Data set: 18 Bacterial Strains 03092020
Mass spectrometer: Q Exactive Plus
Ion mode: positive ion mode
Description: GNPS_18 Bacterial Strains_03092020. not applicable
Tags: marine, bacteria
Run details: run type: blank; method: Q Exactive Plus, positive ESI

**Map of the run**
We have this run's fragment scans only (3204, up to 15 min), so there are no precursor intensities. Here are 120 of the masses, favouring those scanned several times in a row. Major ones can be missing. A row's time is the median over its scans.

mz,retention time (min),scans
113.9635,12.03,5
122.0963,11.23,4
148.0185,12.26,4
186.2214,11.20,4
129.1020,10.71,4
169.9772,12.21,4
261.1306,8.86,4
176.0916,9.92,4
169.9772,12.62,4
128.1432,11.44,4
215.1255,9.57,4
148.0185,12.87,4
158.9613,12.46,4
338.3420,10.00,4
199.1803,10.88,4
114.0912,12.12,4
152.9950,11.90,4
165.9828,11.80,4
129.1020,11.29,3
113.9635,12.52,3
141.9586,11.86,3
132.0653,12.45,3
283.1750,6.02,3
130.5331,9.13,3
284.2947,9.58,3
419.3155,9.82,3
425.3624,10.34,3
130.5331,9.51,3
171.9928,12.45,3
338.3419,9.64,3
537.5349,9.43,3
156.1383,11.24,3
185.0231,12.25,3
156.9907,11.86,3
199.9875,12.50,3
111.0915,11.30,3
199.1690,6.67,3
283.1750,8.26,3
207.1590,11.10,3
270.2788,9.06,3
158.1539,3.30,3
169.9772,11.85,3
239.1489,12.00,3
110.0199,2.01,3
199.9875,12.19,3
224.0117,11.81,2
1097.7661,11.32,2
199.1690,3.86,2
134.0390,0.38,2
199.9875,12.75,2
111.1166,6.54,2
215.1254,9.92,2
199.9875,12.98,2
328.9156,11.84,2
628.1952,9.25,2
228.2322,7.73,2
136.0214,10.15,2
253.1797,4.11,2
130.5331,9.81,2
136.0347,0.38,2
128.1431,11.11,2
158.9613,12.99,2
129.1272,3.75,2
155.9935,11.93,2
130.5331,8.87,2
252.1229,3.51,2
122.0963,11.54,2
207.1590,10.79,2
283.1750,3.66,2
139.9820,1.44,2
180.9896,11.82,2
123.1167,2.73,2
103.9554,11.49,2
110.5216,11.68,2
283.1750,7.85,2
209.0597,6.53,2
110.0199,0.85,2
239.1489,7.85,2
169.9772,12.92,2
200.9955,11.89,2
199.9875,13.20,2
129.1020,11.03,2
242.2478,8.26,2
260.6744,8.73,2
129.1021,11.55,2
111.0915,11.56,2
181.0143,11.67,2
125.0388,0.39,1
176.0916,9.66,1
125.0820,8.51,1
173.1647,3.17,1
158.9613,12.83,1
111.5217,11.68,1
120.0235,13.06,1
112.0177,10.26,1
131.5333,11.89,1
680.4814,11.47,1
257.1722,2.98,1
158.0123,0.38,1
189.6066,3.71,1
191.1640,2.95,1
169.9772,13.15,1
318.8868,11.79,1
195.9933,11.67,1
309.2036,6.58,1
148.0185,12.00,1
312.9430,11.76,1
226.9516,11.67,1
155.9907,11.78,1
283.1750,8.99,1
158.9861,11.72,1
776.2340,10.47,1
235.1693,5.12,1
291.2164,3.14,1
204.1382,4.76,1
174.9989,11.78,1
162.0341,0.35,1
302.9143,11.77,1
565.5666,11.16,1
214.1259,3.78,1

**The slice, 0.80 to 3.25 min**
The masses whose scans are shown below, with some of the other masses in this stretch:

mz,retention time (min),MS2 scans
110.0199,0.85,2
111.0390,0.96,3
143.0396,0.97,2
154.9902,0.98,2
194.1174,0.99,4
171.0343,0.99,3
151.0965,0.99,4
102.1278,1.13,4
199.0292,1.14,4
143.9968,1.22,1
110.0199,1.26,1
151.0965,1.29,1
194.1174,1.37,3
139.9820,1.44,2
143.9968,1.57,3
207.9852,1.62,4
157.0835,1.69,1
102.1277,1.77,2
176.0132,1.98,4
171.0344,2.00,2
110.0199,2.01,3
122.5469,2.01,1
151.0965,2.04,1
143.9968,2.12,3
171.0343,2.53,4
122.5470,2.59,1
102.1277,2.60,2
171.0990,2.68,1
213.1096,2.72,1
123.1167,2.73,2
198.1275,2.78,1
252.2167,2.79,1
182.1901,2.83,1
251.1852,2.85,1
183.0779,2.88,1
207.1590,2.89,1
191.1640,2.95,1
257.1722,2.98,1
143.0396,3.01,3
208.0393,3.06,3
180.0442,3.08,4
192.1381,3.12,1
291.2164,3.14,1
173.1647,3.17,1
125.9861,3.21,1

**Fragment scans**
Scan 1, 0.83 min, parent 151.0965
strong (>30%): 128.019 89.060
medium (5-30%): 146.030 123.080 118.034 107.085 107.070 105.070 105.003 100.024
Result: Tentatively Triethylene glycol, OCCOCCOCCO or a related isomer (C6H14O4, [M+H]+). Much of the strong signal is not assigned to this ion.

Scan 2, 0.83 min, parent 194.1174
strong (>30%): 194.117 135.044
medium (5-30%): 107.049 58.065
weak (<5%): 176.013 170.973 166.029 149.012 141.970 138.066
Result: Tentatively (4-carboxyphenyl)methyl-trimethylazanium, C[N+](C)(C)Cc1ccc(C(=O)O)cc1 or a related isomer (C11H16NO2, [M]+). (p = 0.52).
Structure candidates for C11H16NO2 [M]+, most likely first: (4-carboxyphenyl)methyl-trimethylazanium, C[N+](C)(C)Cc1ccc(C(=O)O)cc1, p=0.34 | (3-carboxyphenyl)methyl-trimethylazanium, C[N+](C)(C)Cc1cccc(C(=O)O)c1, p=0.06 | none of these, p=0.60
Assigned peaks: 58.065 C3H8N+ | 107.049 C7H7O+ loss of C4H9NO | 135.044 C8H7O2+ loss of C3H9N | 194.117 precursor

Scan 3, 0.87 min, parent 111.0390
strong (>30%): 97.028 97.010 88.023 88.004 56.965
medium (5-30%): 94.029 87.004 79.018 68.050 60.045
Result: By mass alone: 60.045 C2H6NO+. No confident formula. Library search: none.

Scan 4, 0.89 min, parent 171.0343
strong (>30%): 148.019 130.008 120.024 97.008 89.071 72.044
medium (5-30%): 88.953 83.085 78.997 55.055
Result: No confident formula. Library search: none.

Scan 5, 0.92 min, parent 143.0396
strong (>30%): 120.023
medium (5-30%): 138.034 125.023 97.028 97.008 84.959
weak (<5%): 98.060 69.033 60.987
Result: No confident formula. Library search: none.

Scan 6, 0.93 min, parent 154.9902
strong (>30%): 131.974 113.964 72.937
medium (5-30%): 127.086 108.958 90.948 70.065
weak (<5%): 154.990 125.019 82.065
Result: Likely inorganic or metal-containing ion. (p = 0.80)

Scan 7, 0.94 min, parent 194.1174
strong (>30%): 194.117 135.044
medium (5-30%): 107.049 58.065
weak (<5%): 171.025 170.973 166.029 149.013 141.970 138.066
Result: Ion C11H16NO2+, likely [M+H]+ of C11H15NO2; structure open. This scan alone may not settle the call. (p = 0.91).
Assigned peaks: 58.065 C3H8N+ | 107.049 C7H7O+ loss of C4H9NO | 135.044 C8H7O2+ loss of C3H9N | 194.117 precursor

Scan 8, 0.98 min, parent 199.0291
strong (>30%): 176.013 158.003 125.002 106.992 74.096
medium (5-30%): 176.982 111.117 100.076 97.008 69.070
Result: No confident formula. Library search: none.

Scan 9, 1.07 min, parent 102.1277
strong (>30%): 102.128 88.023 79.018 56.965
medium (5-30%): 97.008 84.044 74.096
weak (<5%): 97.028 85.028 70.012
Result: Ion formula probably C6H16N+. The call may need more than this one scan. Much of the strong signal is not assigned to this ion.

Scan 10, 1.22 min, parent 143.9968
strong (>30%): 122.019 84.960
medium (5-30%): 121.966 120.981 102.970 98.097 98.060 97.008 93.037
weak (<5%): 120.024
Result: No confident formula. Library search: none.

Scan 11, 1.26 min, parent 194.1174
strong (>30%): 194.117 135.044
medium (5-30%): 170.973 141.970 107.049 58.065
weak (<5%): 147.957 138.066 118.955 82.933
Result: Ion C11H16NO2+, likely [M+H]+ of C11H15NO2; structure open. This scan alone may not settle the call. (p = 0.93).
Assigned peaks: 58.065 C3H8N+ | 107.049 C7H7O+ loss of C4H9NO | 135.044 C8H7O2+ loss of C3H9N | 194.117 precursor

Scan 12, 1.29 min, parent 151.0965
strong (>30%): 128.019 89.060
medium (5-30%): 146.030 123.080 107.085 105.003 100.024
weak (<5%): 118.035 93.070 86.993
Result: Tentatively Triethylene glycol, OCCOCCOCCO or a related isomer (C6H14O4, [M+H]+). (p = 0.52). Class: Organooxygen compounds.
Structure candidates for C6H14O4 [M+H]+, most likely first: Triethylene glycol, OCCOCCOCCO, p=0.45 | none of these, p=0.55
Assigned peaks: 89.060 C4H9O2+ loss of C2H6O2

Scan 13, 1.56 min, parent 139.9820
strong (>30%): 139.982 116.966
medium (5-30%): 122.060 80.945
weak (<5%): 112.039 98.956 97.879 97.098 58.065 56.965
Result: Likely inorganic or metal-containing ion. (p = 0.80)

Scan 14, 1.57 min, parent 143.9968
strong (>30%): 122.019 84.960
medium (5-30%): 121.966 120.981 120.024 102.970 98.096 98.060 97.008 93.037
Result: No confident formula. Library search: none.

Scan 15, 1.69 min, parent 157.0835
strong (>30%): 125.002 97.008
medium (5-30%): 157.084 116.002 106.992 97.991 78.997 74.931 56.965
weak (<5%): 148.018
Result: Ion formula probably C6H14NaO3+. The call may need more than this one scan. Much of the strong signal is not assigned to this ion.

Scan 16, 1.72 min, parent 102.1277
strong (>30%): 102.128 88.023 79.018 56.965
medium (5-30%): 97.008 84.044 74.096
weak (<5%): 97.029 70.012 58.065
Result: Ion formula probably C6H16N+. The call may need more than this one scan. Much of the strong signal is not assigned to this ion.

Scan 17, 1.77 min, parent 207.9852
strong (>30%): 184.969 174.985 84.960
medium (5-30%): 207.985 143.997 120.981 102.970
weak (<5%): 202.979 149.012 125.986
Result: Likely inorganic or metal-containing ion. (p = 0.80)

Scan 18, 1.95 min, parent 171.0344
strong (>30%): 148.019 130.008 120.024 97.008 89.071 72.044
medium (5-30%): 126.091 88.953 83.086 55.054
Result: No confident formula. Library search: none.

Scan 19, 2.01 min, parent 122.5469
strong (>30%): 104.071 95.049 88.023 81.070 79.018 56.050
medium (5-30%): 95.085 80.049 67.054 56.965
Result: No confident formula. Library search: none.

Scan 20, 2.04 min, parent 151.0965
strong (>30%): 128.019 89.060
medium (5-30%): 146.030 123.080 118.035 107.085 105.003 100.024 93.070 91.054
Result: Tentatively Triethylene glycol, OCCOCCOCCO or a related isomer (C6H14O4, [M+H]+). (p = 0.52).
Structure candidates for C6H14O4 [M+H]+, most likely first: Triethylene glycol, OCCOCCOCCO, p=0.45 | none of these, p=0.55
Assigned peaks: 89.060 C4H9O2+ loss of C2H6O2

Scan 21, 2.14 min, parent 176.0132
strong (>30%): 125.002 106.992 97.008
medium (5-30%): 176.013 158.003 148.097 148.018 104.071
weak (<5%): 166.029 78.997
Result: Mass differences fit H2O to 158.003. No confident formula. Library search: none.

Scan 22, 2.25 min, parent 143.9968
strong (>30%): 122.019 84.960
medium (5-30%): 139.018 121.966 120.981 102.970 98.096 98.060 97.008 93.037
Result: No confident formula. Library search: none.

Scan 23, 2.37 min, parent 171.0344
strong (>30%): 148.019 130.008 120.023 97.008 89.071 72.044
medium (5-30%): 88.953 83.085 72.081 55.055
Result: No confident formula. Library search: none.

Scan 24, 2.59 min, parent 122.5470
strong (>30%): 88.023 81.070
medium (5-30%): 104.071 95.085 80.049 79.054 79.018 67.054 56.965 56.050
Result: No confident formula. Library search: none.

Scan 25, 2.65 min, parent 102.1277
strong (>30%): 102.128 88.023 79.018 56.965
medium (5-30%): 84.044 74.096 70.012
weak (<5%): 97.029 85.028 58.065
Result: The ion is C6H16N+. This scan alone may not settle the call. Much of the strong signal is not assigned to this ion.

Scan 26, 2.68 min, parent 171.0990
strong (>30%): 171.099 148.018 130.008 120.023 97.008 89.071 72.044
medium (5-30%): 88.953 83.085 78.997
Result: No confident formula. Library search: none.

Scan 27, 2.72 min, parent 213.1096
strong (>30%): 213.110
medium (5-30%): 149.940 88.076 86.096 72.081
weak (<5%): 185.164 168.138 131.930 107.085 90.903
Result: By mass alone: 88.076 C4H10NO+, 72.081 C4H10N+. No confident formula. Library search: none.

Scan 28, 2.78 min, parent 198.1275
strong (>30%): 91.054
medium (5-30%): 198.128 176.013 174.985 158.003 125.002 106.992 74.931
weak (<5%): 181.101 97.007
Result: Ion formula probably C14H16N+. The call may need more than this one scan. (p = 0.84).
Assigned peaks: 91.054 C7H7+ | 181.101 C14H13+ loss of NH3 | 198.128 precursor

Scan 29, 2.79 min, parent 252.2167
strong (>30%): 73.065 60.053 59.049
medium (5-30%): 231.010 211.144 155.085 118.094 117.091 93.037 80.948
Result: No confident formula. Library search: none.

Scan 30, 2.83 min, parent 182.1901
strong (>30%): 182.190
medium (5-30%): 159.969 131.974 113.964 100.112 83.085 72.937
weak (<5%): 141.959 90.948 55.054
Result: Ion formula probably C12H24N+.

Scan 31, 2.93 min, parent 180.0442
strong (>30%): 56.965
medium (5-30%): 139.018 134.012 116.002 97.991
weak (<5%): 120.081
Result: Probably not a sample metabolite as such: calcium adduct ion, CaC6H10N3O+. (p = 0.77)

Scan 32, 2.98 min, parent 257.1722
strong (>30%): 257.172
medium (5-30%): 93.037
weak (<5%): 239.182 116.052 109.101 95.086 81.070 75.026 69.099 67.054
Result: No confident formula. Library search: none.

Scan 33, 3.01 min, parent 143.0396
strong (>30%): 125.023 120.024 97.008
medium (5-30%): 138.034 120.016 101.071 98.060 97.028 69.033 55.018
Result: By mass alone: 98.060 C5H8NO+, 69.033 C4H5O+. No confident formula. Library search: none.

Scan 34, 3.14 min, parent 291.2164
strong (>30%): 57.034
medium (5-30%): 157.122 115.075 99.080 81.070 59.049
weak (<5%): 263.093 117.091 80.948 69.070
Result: Tentatively C=CCOCC(C)OCC(C)OCC(C)OCC(C)O or a related isomer (C15H30O5, [M+H]+). (p = 0.51).
Structure candidates for C15H30O5 [M+H]+, most likely first: C=CCOCC(C)OCC(C)OCC(C)OCC(C)O, p=0.40 | 2-[2-[2-(2-prop-2-enoxypropoxy)propoxy]propoxy]propan-1-ol, C=CCOC(C)COC(C)COC(C)COC(C)CO, p=0.18 | none of these, p=0.42
Assigned peaks: 57.034 C3H5O+ | 59.049 C3H7O+ | 81.070 C6H9+ | 99.080 C6H11O+ | 115.075 C6H11O2+ | 157.122 C9H17O2+

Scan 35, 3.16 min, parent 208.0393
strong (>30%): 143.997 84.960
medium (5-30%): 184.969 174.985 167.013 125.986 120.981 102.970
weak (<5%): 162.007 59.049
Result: Probably not a sample metabolite as such: calcium adduct ion, CaC7H10N3O2+. (p = 0.66)

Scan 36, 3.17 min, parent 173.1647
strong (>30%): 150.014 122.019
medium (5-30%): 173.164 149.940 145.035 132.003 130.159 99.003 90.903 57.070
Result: Ion C9H21N2O+, likely [M+H]+ of C9H20N2O; structure open. Much of the strong signal is not assigned to this ion.

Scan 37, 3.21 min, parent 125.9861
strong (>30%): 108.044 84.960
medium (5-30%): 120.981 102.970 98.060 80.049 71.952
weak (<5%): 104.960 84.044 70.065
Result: Probably not a sample metabolite as such: calcium adduct ion, CaC3H4NO2+. (p = 0.65)

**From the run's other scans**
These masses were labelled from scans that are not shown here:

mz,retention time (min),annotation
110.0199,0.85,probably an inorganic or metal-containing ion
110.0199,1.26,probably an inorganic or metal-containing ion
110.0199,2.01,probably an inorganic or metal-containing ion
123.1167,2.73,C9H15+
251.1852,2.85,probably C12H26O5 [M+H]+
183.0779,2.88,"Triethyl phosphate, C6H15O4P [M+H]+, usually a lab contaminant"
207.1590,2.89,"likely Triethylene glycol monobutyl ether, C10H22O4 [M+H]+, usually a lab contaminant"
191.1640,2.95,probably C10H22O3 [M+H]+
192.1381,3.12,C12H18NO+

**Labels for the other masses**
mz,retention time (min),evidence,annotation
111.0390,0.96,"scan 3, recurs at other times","not assigned (perhaps background, or a peak's tail)"
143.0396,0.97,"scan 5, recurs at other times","not assigned (perhaps background, or a peak's tail)"
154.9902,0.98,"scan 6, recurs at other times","probably an inorganic or metal-containing ion (perhaps background, or a peak's tail)"
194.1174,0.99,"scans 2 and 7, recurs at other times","tentatively (4-carboxyphenyl)methyl-trimethylazanium or an isomer, C11H16NO2 [M]+, usually a lab contaminant (perhaps background, or a peak's tail)"
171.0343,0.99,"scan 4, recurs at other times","not assigned (perhaps background, or a peak's tail)"
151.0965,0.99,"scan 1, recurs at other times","tentatively Triethylene glycol or an isomer, C6H14O4 [M+H]+ (the spectrum may be mixed), usually a lab contaminant (perhaps background, or a peak's tail)"
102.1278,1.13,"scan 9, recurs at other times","tentatively C6H16N+ (the spectrum may be mixed) (perhaps background, or a peak's tail)"
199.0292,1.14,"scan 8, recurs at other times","not assigned (perhaps background, or a peak's tail)"
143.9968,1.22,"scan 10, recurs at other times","not assigned (perhaps background, or a peak's tail)"
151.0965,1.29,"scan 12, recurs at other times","tentatively Triethylene glycol or an isomer, C6H14O4 [M+H]+, usually a lab contaminant (perhaps background, or a peak's tail)"
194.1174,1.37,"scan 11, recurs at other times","probably C11H15NO2 [M+H]+ (perhaps background, or a peak's tail)"
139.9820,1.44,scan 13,probably an inorganic or metal-containing ion
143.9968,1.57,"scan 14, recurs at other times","not assigned (perhaps background, or a peak's tail)"
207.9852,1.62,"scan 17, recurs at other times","probably an inorganic or metal-containing ion (perhaps background, or a peak's tail)"
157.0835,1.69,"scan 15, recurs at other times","tentatively C6H14NaO3+ (the spectrum may be mixed) (perhaps background, or a peak's tail)"
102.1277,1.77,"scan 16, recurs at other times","tentatively C6H16N+ (the spectrum may be mixed) (perhaps background, or a peak's tail)"
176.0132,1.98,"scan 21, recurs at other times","not assigned (perhaps background, or a peak's tail)"
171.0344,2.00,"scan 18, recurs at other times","not assigned (perhaps background, or a peak's tail)"
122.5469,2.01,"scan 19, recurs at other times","not assigned (perhaps background, or a peak's tail)"
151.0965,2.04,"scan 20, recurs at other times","tentatively Triethylene glycol or an isomer, C6H14O4 [M+H]+, usually a lab contaminant (perhaps background, or a peak's tail)"
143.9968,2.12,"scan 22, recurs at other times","not assigned (perhaps background, or a peak's tail)"
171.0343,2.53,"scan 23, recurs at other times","not assigned (perhaps background, or a peak's tail)"
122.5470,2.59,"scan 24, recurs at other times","not assigned (perhaps background, or a peak's tail)"
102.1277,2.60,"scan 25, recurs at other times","probably C6H16N+ (the spectrum may be mixed) (perhaps background, or a peak's tail)"
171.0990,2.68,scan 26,not assigned
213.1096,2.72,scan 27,not assigned
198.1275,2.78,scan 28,tentatively C14H16N+
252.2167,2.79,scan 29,not assigned
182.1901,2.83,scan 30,tentatively C12H24N+
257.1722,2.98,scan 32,not assigned
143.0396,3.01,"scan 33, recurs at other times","not assigned (perhaps background, or a peak's tail)"
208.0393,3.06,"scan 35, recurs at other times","probably a calcium adduct ion (perhaps background, or a peak's tail)"
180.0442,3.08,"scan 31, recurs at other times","probably a calcium adduct ion (perhaps background, or a peak's tail)"
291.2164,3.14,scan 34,"tentatively C=CCOCC(C)OCC(C)OCC(C)OCC(C)O or an isomer, C15H30O5 [M+H]+, usually a lab contaminant"
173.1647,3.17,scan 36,probably C9H20N2O [M+H]+ (the spectrum may be mixed)
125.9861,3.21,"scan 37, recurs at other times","probably a calcium adduct ion (perhaps background, or a peak's tail)"